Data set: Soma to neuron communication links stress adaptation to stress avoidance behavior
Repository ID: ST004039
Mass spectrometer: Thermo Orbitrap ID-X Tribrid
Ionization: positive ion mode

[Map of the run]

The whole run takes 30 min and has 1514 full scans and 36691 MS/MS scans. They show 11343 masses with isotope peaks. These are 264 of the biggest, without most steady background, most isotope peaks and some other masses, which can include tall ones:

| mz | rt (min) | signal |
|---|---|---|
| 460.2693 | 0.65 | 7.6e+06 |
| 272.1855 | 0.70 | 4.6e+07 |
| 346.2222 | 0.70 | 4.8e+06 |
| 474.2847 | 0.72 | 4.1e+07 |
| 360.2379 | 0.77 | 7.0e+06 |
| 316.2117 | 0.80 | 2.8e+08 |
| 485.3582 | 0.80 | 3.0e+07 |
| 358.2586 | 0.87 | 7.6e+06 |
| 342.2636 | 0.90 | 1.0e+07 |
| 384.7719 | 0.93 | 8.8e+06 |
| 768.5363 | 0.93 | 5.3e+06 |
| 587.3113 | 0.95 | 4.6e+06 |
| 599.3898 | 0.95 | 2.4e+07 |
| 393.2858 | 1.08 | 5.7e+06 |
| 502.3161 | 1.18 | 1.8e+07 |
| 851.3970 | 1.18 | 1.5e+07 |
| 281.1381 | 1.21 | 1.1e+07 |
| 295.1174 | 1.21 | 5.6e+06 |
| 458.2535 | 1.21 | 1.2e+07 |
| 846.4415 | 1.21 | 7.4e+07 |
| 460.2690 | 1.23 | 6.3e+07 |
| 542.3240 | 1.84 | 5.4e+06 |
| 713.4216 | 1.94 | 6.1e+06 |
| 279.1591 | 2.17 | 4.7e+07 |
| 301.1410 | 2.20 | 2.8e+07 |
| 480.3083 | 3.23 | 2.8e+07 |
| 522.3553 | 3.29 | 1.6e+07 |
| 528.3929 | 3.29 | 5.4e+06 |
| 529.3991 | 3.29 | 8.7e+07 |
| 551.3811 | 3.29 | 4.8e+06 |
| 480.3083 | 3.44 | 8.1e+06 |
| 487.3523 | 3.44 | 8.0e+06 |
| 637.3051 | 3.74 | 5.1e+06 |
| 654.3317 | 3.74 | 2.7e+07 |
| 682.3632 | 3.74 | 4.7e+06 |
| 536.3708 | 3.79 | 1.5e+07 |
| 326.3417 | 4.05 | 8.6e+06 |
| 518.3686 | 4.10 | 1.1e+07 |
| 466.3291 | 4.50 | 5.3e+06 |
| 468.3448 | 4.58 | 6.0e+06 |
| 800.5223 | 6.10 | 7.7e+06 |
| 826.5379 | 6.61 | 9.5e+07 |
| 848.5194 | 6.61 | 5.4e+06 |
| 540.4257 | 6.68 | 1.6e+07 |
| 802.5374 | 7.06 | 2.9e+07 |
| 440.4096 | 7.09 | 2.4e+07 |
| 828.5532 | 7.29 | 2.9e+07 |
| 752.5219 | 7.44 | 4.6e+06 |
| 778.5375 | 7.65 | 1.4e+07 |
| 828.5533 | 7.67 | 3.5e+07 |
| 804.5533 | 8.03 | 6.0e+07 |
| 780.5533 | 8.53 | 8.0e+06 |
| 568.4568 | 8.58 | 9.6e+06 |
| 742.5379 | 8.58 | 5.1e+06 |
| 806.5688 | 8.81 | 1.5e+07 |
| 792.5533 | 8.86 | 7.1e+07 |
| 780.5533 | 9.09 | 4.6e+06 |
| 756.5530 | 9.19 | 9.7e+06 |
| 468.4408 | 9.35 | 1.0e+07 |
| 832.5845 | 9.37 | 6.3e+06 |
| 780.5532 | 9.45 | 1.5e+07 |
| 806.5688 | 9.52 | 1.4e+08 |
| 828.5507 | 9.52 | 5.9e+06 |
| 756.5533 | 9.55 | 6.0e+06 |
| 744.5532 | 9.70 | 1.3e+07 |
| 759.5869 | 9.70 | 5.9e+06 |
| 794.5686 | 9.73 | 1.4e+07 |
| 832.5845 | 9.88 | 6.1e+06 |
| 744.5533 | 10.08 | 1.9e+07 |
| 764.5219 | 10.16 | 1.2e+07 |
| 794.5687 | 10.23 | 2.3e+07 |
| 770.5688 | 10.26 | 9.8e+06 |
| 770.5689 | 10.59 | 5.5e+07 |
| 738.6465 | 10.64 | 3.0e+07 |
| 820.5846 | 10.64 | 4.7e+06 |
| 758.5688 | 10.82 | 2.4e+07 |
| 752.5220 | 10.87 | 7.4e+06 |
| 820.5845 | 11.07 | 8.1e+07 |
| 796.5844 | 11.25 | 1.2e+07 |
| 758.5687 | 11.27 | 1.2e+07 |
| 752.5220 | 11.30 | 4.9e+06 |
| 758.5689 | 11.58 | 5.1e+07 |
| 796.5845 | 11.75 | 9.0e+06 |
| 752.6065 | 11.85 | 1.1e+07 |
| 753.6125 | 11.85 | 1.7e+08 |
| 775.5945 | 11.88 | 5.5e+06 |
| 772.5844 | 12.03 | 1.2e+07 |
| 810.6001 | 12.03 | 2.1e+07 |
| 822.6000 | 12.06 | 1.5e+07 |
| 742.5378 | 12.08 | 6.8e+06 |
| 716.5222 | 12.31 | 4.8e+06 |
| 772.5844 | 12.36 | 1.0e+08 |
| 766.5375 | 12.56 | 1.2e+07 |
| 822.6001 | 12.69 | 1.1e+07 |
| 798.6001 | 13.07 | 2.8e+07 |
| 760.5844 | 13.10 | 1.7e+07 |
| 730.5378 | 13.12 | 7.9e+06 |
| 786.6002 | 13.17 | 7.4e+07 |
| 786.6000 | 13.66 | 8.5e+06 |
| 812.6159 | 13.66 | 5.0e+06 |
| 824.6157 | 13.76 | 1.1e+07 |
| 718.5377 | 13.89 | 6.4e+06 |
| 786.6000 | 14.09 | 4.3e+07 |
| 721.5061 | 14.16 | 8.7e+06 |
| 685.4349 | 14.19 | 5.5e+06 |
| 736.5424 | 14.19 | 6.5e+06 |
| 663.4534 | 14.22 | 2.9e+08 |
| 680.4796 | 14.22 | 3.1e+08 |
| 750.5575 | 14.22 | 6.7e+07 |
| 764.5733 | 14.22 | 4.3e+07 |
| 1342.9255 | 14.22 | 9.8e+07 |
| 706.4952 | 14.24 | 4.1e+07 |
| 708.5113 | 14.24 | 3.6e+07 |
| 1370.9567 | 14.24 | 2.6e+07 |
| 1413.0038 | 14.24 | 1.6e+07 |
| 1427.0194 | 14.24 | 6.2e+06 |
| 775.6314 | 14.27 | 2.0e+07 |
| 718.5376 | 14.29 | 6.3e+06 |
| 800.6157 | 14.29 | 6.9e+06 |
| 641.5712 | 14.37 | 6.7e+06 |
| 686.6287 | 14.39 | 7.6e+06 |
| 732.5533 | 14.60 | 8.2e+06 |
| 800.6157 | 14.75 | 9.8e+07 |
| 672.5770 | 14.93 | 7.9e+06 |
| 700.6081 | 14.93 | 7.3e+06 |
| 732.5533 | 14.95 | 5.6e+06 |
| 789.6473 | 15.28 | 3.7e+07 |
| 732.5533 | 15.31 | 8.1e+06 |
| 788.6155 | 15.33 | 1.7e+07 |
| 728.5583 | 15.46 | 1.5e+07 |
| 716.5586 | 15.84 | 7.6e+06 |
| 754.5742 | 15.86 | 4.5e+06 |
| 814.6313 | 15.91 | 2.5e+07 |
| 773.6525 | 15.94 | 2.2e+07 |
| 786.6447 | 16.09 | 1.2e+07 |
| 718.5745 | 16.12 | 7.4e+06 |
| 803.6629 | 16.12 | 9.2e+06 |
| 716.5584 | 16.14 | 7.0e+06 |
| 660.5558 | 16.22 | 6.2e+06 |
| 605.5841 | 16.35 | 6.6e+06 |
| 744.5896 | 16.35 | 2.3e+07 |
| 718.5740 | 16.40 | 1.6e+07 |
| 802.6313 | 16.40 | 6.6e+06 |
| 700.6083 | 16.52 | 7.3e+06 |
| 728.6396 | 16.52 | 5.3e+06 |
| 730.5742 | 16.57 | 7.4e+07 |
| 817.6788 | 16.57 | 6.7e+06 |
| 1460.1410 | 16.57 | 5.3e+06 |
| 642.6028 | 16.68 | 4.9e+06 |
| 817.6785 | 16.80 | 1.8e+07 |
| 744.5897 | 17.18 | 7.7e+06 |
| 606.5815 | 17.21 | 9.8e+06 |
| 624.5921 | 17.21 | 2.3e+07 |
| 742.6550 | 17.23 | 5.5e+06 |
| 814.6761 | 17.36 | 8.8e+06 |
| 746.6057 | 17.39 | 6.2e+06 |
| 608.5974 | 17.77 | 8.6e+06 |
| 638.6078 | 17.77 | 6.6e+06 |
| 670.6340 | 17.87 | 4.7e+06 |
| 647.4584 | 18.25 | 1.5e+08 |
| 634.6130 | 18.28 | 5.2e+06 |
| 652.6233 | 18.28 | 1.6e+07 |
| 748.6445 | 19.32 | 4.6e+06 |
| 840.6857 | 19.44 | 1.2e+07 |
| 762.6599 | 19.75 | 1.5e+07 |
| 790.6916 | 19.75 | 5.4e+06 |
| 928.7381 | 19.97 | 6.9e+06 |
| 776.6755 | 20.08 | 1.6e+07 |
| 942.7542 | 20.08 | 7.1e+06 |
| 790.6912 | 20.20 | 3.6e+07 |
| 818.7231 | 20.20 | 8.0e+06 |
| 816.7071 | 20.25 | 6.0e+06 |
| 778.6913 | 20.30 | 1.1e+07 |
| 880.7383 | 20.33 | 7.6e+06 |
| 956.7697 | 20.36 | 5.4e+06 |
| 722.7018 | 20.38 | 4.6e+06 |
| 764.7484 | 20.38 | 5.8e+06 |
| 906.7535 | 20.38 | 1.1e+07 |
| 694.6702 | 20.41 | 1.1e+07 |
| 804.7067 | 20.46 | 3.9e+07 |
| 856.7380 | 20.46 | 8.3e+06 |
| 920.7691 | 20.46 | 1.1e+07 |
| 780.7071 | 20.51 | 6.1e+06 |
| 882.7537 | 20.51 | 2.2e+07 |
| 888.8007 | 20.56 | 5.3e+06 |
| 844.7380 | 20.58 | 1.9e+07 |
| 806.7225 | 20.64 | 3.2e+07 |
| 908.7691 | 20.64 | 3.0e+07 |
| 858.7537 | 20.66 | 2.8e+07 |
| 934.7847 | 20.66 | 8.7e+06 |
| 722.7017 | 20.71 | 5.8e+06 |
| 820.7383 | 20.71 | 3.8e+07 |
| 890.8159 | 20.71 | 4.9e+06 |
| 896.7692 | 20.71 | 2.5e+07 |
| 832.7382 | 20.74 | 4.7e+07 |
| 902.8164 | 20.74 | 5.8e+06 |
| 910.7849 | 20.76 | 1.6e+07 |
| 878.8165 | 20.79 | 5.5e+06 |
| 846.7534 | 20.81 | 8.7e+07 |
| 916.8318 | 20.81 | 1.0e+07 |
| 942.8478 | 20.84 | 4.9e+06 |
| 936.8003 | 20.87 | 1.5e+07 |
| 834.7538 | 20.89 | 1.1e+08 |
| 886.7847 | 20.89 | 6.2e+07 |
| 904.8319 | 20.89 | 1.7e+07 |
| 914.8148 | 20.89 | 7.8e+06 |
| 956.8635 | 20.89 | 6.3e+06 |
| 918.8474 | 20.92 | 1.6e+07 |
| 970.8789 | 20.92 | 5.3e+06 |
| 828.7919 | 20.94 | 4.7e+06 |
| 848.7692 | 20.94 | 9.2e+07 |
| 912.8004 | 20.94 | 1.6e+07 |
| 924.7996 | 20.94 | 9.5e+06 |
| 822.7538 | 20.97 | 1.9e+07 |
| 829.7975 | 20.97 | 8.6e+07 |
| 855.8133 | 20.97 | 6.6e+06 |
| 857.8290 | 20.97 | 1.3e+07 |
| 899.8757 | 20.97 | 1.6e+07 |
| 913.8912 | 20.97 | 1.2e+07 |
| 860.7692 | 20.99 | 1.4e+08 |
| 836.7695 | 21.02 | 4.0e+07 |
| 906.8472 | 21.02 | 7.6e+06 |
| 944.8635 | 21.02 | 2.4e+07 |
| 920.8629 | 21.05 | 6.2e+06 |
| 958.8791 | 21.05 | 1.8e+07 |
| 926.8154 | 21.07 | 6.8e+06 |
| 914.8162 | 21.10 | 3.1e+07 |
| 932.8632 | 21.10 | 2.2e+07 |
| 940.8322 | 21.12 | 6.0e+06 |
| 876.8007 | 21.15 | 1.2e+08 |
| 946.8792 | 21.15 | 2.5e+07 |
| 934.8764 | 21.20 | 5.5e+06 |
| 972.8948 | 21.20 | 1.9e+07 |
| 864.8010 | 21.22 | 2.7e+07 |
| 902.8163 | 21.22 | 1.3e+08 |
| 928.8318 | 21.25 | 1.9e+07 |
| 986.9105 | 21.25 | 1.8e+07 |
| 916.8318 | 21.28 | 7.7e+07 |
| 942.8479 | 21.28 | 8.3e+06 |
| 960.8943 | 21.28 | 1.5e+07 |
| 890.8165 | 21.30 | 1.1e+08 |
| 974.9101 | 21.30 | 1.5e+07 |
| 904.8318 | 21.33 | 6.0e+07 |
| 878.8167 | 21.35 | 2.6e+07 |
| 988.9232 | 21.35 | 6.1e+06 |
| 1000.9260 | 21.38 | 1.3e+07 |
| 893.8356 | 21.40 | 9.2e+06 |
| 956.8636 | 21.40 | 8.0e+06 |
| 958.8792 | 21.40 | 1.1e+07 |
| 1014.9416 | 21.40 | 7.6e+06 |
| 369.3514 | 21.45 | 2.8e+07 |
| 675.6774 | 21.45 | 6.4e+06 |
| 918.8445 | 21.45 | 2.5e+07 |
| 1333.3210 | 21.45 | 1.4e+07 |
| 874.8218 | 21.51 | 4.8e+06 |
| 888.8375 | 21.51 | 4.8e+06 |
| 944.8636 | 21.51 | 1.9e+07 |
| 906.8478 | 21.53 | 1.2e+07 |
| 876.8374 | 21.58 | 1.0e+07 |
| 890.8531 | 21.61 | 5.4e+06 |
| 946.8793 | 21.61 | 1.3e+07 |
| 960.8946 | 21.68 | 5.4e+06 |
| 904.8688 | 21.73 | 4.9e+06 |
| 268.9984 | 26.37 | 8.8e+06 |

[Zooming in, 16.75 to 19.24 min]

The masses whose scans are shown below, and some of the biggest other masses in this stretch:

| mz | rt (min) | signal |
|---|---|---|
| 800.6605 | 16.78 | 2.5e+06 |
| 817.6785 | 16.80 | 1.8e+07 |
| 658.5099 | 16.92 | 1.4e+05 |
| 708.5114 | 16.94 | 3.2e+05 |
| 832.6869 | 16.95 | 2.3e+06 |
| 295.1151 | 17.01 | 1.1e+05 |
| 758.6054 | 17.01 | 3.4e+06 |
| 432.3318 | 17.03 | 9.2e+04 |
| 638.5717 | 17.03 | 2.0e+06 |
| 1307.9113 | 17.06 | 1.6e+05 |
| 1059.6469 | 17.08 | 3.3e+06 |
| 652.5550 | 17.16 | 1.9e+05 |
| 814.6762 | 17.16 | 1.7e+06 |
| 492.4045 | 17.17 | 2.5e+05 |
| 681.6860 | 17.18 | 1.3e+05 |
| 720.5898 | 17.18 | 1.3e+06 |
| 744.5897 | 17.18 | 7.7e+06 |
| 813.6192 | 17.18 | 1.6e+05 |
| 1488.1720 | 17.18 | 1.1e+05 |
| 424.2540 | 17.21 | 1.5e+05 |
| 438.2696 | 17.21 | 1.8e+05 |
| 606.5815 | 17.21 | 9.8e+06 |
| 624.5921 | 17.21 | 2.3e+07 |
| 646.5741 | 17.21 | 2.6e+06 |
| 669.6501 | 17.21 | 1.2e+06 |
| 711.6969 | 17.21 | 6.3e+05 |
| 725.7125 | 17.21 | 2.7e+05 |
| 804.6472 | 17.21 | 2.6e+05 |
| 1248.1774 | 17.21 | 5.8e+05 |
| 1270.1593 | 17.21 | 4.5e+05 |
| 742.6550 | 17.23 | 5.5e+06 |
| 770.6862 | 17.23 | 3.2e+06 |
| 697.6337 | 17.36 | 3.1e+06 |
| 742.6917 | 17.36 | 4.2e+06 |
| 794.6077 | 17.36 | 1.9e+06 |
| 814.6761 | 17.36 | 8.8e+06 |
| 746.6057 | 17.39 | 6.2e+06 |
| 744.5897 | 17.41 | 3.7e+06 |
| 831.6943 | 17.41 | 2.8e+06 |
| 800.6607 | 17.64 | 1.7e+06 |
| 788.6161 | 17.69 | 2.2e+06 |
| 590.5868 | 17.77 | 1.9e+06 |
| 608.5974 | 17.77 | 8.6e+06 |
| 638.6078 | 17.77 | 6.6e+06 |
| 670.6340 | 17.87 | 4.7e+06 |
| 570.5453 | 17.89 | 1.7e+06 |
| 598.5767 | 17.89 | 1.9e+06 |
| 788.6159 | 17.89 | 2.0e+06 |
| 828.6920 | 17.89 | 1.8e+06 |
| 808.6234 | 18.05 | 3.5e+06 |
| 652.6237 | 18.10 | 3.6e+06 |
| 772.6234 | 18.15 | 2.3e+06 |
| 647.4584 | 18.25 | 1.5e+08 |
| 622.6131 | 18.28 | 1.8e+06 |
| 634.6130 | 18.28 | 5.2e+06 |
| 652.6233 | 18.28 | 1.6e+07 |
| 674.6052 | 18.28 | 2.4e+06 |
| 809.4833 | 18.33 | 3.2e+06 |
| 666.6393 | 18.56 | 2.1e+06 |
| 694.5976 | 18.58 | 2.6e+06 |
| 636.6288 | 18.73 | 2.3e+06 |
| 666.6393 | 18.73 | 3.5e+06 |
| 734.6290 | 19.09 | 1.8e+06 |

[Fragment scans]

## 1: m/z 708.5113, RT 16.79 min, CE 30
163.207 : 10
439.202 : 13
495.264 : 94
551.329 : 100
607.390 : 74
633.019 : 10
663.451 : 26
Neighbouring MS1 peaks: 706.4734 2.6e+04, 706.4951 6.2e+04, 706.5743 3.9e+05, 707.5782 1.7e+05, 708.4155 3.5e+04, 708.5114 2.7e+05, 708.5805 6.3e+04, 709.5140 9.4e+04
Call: Mass differences fit C2H7N to 663.451.

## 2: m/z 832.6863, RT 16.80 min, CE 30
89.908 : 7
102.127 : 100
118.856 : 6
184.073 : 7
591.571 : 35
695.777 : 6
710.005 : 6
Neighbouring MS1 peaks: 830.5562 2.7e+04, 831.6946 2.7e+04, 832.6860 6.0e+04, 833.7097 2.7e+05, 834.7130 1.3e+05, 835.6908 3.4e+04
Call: C47H94NO10+; most likely C47H93NO10 as [M+H]+. No structure assigned. A better scan would help confirm this.
Peaks:
591.571 = C39H75O3+
102.127 = C6H16N+

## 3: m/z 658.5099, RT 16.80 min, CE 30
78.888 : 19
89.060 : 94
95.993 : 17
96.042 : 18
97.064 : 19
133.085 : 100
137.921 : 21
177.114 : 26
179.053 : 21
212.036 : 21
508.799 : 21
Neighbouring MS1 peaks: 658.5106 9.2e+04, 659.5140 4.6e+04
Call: Ion formula C33H72NO11+; adduct and structure open. Class: Organooxygen compounds. A better scan would help confirm this.
Peaks:
177.114 = C11H15NO+•
133.085 = C6H13O3+
97.064 = C6H9O+
89.060 = C4H9O2+

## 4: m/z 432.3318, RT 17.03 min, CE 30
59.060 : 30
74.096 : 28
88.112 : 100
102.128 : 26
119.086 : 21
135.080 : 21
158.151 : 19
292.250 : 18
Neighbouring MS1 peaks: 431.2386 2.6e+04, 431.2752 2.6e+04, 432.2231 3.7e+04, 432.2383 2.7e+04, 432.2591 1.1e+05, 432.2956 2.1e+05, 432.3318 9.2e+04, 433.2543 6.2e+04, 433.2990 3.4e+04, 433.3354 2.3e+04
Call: Tentative composition C23H46NO6+. The call may need more than this one scan. The spectrum may be mixed.
Peaks:
135.080 = C9H11O+
119.086 = C9H11+

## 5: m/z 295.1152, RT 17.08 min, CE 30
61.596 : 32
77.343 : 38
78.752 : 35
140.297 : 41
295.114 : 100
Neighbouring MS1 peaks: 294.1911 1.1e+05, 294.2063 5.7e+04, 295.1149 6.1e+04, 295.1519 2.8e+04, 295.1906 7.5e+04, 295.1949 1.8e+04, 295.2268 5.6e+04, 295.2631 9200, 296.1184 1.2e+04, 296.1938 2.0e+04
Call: Tentative composition C13H20NaO6+. This ion alone may not settle the call. Much of the strong signal is not assigned to this ion. The spectrum may be mixed.

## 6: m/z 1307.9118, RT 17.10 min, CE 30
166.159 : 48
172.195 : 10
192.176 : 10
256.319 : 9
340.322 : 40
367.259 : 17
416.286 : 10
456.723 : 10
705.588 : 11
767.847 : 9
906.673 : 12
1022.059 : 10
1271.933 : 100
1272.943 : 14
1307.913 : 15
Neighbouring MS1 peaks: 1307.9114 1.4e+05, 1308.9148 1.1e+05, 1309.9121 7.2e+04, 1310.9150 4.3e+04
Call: Mass differences fit HCl to 1271.933. Low-mass fragments fit 166.159 C11H20N+.

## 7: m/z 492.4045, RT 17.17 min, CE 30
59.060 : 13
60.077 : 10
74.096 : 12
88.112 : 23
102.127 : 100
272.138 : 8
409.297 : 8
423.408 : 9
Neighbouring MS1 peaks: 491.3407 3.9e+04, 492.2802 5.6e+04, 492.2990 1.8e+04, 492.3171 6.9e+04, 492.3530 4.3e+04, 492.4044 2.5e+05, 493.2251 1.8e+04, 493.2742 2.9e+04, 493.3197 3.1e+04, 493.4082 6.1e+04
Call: Tentative composition C30H54NO4+.
Peaks:
102.127 = C6H16N+
88.112 = C5H14N+
74.096 = C4H12N+

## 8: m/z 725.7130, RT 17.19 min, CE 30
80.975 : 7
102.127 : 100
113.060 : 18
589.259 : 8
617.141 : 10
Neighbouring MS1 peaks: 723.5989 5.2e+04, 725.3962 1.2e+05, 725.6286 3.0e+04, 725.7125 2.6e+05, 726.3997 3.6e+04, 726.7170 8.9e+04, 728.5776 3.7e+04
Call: Formula candidates: C45H93N2O4+, score 0.20. Low-mass fragments fit 113.060 C6H9O2+, 102.127 C6H16N+.

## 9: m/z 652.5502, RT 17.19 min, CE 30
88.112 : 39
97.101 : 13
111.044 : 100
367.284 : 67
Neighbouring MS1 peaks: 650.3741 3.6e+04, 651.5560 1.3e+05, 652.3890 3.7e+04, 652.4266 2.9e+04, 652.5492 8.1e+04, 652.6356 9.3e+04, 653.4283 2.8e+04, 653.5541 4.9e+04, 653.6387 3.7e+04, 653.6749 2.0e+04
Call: Tentative composition C39H74NO6+. A better scan would help confirm this. The spectrum may be mixed.
Peaks:
367.284 = C22H39O4+
111.044 = C6H7O2+
97.101 = C7H13+

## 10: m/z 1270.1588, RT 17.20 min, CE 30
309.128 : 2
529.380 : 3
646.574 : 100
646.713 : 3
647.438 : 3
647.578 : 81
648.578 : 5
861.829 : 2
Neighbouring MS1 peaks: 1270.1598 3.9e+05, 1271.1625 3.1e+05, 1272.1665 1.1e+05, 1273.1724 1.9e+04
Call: Ion formula C78H154N2NaO8+; adduct and structure open. This ion alone may not settle the call. Much of the strong signal is not assigned to this ion.

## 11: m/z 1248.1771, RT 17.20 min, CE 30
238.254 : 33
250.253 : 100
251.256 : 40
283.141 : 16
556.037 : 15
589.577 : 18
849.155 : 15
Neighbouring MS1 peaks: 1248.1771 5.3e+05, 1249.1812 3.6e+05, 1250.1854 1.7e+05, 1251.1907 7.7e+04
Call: Ion formula C78H155N2O8+; adduct and structure open. This ion alone may not settle the call.

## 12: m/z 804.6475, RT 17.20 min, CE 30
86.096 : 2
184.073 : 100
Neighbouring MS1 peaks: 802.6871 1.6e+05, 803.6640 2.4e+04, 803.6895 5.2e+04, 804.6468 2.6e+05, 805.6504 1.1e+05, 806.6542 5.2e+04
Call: Ion formula C45H91NO8P+; adduct and structure open. Class: Glycerophospholipids.
Peaks:
184.073 = C5H15NO4P+

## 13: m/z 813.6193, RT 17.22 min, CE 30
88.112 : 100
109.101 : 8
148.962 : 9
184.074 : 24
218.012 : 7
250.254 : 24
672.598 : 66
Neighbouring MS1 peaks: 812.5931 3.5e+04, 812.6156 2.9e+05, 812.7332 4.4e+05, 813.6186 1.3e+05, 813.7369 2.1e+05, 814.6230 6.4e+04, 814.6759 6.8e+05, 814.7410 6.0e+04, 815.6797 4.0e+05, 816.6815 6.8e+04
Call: Tentative composition C46H87NO8P+. Class: Glycerophospholipids. The selected precursor is its M+1 isotope peak. The spectrum may be mixed.

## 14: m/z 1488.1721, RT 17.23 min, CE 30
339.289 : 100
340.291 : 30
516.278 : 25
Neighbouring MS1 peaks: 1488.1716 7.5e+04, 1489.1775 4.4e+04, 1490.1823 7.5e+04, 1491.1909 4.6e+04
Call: Tentative composition C84H165N2O14P2+.
Peaks:
339.289 = C21H39O3+

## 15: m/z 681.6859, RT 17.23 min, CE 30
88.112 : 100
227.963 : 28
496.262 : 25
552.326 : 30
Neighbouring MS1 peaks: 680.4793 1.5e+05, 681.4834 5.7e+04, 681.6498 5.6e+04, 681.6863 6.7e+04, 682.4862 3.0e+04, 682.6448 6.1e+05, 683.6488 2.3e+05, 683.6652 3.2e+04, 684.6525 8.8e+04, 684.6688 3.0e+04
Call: A weak lead: Cer 43:1;O2, C43H85NO3, [M+NH4]+. A better scan would help confirm this. The spectrum may be mixed.
Peaks:
88.112 = C5H14N+

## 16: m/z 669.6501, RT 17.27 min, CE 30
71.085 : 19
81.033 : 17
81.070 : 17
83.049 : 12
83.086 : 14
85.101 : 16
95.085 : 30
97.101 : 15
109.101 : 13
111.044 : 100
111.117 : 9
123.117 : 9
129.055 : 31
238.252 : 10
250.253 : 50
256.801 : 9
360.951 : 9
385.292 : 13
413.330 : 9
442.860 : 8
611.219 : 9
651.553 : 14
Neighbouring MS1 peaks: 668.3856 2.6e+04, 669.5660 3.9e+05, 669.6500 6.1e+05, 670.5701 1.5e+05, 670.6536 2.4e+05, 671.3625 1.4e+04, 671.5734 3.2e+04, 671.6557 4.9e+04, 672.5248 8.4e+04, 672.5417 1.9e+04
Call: A weak lead: Cer 41:1;O3, C41H81NO4, [M+NH4]+. A better scan would help confirm this.
Peaks:
250.253 = C17H32N+
238.252 = C16H32N+
129.055 = C6H9O3+
123.117 = C9H15+
111.117 = C8H15+
111.044 = C6H7O2+
109.101 = C8H13+
97.101 = C7H13+
95.085 = C7H11+
85.101 = C6H13+
83.086 = C6H11+
83.049 = C5H7O+
81.070 = C6H9+
81.033 = C5H5O+
71.085 = C5H11+

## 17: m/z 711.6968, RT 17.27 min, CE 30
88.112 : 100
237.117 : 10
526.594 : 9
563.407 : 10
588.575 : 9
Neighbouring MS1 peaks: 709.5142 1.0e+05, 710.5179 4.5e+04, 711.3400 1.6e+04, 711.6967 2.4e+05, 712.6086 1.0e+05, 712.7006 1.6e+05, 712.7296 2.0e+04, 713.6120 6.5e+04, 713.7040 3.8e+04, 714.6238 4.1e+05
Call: Formula candidates: C44H91N2O4+, score 0.26. Low-mass fragments fit 88.112 C5H14N+.

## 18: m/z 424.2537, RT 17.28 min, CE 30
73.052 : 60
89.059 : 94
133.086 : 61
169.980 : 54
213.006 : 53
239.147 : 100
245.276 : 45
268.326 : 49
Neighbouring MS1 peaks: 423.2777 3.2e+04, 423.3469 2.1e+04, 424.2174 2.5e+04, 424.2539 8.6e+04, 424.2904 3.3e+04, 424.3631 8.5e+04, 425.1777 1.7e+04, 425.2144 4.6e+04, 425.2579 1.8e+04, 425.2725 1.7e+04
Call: Tentative composition C19H38NO9+. This ion alone may not settle the call. The spectrum may be mixed.

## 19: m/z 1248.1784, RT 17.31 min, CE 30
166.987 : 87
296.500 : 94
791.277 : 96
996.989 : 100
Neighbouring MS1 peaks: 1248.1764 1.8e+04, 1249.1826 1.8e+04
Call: Ion formula C78H155N2O8+; adduct and structure open. A better scan would help confirm this. Much of the strong signal is not assigned to this ion.

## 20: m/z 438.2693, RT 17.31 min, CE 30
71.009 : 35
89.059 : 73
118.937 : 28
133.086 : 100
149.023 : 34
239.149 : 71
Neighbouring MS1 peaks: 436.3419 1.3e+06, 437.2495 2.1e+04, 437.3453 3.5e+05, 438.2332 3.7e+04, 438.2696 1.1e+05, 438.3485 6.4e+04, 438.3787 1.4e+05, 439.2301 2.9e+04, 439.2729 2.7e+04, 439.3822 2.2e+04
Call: Tentative composition C20H40NO9+. The call may need more than this one scan. The spectrum may be mixed.
Peaks:
239.149 = C10H23O6+
149.023 = C8H5O3+
133.086 = C6H13O3+
89.059 = C4H9O2+

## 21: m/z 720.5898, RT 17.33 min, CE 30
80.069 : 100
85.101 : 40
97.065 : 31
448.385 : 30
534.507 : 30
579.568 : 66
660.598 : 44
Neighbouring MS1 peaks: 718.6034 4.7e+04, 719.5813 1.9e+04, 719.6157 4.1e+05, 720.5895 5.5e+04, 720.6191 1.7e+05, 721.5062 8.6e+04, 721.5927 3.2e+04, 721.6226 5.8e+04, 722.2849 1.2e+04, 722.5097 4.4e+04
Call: Ion formula C40H83NO7P+; adduct and structure open. The spectrum may be mixed.

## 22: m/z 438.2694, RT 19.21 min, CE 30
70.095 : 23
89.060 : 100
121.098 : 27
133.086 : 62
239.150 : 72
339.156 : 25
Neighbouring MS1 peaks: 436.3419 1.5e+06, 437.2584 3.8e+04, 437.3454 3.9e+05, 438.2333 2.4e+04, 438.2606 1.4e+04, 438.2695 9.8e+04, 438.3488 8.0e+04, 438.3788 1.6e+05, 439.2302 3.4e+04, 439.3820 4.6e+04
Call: Tentative composition C20H40NO9+. A better scan would help confirm this. The spectrum may be mixed.
Peaks:
239.150 = C10H23O6+
133.086 = C6H13O3+
89.060 = C4H9O2+

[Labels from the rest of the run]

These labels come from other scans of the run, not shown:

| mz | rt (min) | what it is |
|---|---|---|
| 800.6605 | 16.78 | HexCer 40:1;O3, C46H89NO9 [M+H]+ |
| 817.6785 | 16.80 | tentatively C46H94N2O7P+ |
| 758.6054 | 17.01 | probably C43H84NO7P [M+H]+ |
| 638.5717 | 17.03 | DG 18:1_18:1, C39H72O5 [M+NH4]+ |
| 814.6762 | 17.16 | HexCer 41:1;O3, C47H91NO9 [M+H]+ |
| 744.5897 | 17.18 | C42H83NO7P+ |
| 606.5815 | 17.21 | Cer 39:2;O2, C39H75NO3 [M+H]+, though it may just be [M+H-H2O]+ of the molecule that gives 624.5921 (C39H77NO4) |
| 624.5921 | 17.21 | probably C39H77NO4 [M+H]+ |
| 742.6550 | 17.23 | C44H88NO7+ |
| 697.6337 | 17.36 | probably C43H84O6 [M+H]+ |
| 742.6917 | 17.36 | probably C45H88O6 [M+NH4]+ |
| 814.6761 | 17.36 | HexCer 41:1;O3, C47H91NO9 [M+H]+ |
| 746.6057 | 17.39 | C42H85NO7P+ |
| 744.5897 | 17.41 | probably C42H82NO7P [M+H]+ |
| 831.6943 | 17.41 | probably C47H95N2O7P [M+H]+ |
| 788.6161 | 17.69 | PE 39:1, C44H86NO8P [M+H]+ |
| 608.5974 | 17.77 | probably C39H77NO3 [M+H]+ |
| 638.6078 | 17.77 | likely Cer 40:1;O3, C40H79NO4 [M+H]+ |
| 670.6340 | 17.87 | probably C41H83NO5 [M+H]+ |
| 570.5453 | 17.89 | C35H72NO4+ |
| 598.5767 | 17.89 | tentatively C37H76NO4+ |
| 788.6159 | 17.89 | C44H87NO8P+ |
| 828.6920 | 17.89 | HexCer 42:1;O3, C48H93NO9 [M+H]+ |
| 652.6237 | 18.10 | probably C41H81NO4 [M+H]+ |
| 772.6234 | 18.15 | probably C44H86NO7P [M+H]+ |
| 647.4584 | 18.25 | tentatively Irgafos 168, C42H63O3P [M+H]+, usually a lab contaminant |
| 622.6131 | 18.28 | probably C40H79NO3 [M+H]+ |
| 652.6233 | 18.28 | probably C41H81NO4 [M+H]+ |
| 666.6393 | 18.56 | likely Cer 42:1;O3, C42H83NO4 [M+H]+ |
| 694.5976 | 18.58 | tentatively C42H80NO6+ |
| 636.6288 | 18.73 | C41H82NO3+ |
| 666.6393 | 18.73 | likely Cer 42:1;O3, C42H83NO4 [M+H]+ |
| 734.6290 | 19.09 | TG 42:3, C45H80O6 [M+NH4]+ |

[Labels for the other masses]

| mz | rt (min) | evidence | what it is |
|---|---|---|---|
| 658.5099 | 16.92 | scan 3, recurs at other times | probably C33H72NO11+ (perhaps background, or a peak's tail) |
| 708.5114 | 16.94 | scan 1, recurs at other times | unknown (perhaps background, or a peak's tail) |
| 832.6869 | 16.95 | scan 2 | probably C47H93NO10 [M+H]+ |
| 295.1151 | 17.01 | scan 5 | tentatively C13H20NaO6+ (the spectrum may be mixed) |
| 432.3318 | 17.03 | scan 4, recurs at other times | tentatively C23H46NO6+ (the spectrum may be mixed) (perhaps background, or a peak's tail) |
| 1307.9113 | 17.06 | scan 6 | unknown |
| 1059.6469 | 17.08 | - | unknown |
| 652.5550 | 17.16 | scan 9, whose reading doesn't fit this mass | unknown |
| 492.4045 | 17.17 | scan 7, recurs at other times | tentatively C30H54NO4+ (perhaps background, or a peak's tail) |
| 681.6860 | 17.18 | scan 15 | tentatively Cer 43:1;O2, C43H85NO3 [M+NH4]+ (the spectrum may be mixed) |
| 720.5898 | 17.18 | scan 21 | probably C40H83NO7P+ (the spectrum may be mixed) |
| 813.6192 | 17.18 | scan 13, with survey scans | probably an isotope peak of 812.6158 |
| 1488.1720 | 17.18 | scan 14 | tentatively C84H165N2O14P2+ |
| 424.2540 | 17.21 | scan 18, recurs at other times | tentatively C19H38NO9+ (the spectrum may be mixed) (perhaps background, or a peak's tail) |
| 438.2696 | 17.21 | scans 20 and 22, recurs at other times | tentatively C20H40NO9+ (the spectrum may be mixed) (perhaps background, or a peak's tail) |
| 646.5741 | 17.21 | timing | probably [M+Na]+ of the molecule that gives 624.5921 (C39H77NO4) |
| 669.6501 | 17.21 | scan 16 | tentatively Cer 41:1;O3, C41H81NO4 [M+NH4]+ |
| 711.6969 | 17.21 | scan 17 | unknown |
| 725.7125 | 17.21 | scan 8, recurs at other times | unknown (perhaps background, or a peak's tail) |
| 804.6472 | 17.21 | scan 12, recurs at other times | C45H91NO8P+ (perhaps background, or a peak's tail) |
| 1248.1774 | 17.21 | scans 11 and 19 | probably C78H155N2O8+ |
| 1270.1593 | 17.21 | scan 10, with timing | probably [2M+Na]+ of the molecule that gives 624.5921 (C39H77NO4) |
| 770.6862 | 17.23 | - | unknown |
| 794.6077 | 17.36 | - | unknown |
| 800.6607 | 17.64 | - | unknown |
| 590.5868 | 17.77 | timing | probably [M+H-H2O]+ of the molecule that gives 608.5974 (C39H77NO3) |
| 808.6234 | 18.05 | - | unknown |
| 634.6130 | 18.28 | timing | probably [M+H-H2O]+ of the molecule that gives 652.6233 (C41H81NO4) |
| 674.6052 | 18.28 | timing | probably [M+Na]+ of the molecule that gives 652.6233 (C41H81NO4) |
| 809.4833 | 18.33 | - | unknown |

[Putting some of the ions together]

- At 17.21 min, 3 masses probably come from one molecule, C39H77NO4: 624.5921 [M+H]+, 646.5741 [M+Na]+ and 1270.1593 [2M+Na]+.
- At 17.77 min, 2 masses probably come from one molecule, C39H77NO3: 608.5974 [M+H]+ and 590.5868 [M+H-H2O]+.
- At 18.28 min, 3 masses probably come from one molecule, C41H81NO4: 652.6233 [M+H]+, 674.6052 [M+Na]+ and 634.6130 [M+H-H2O]+.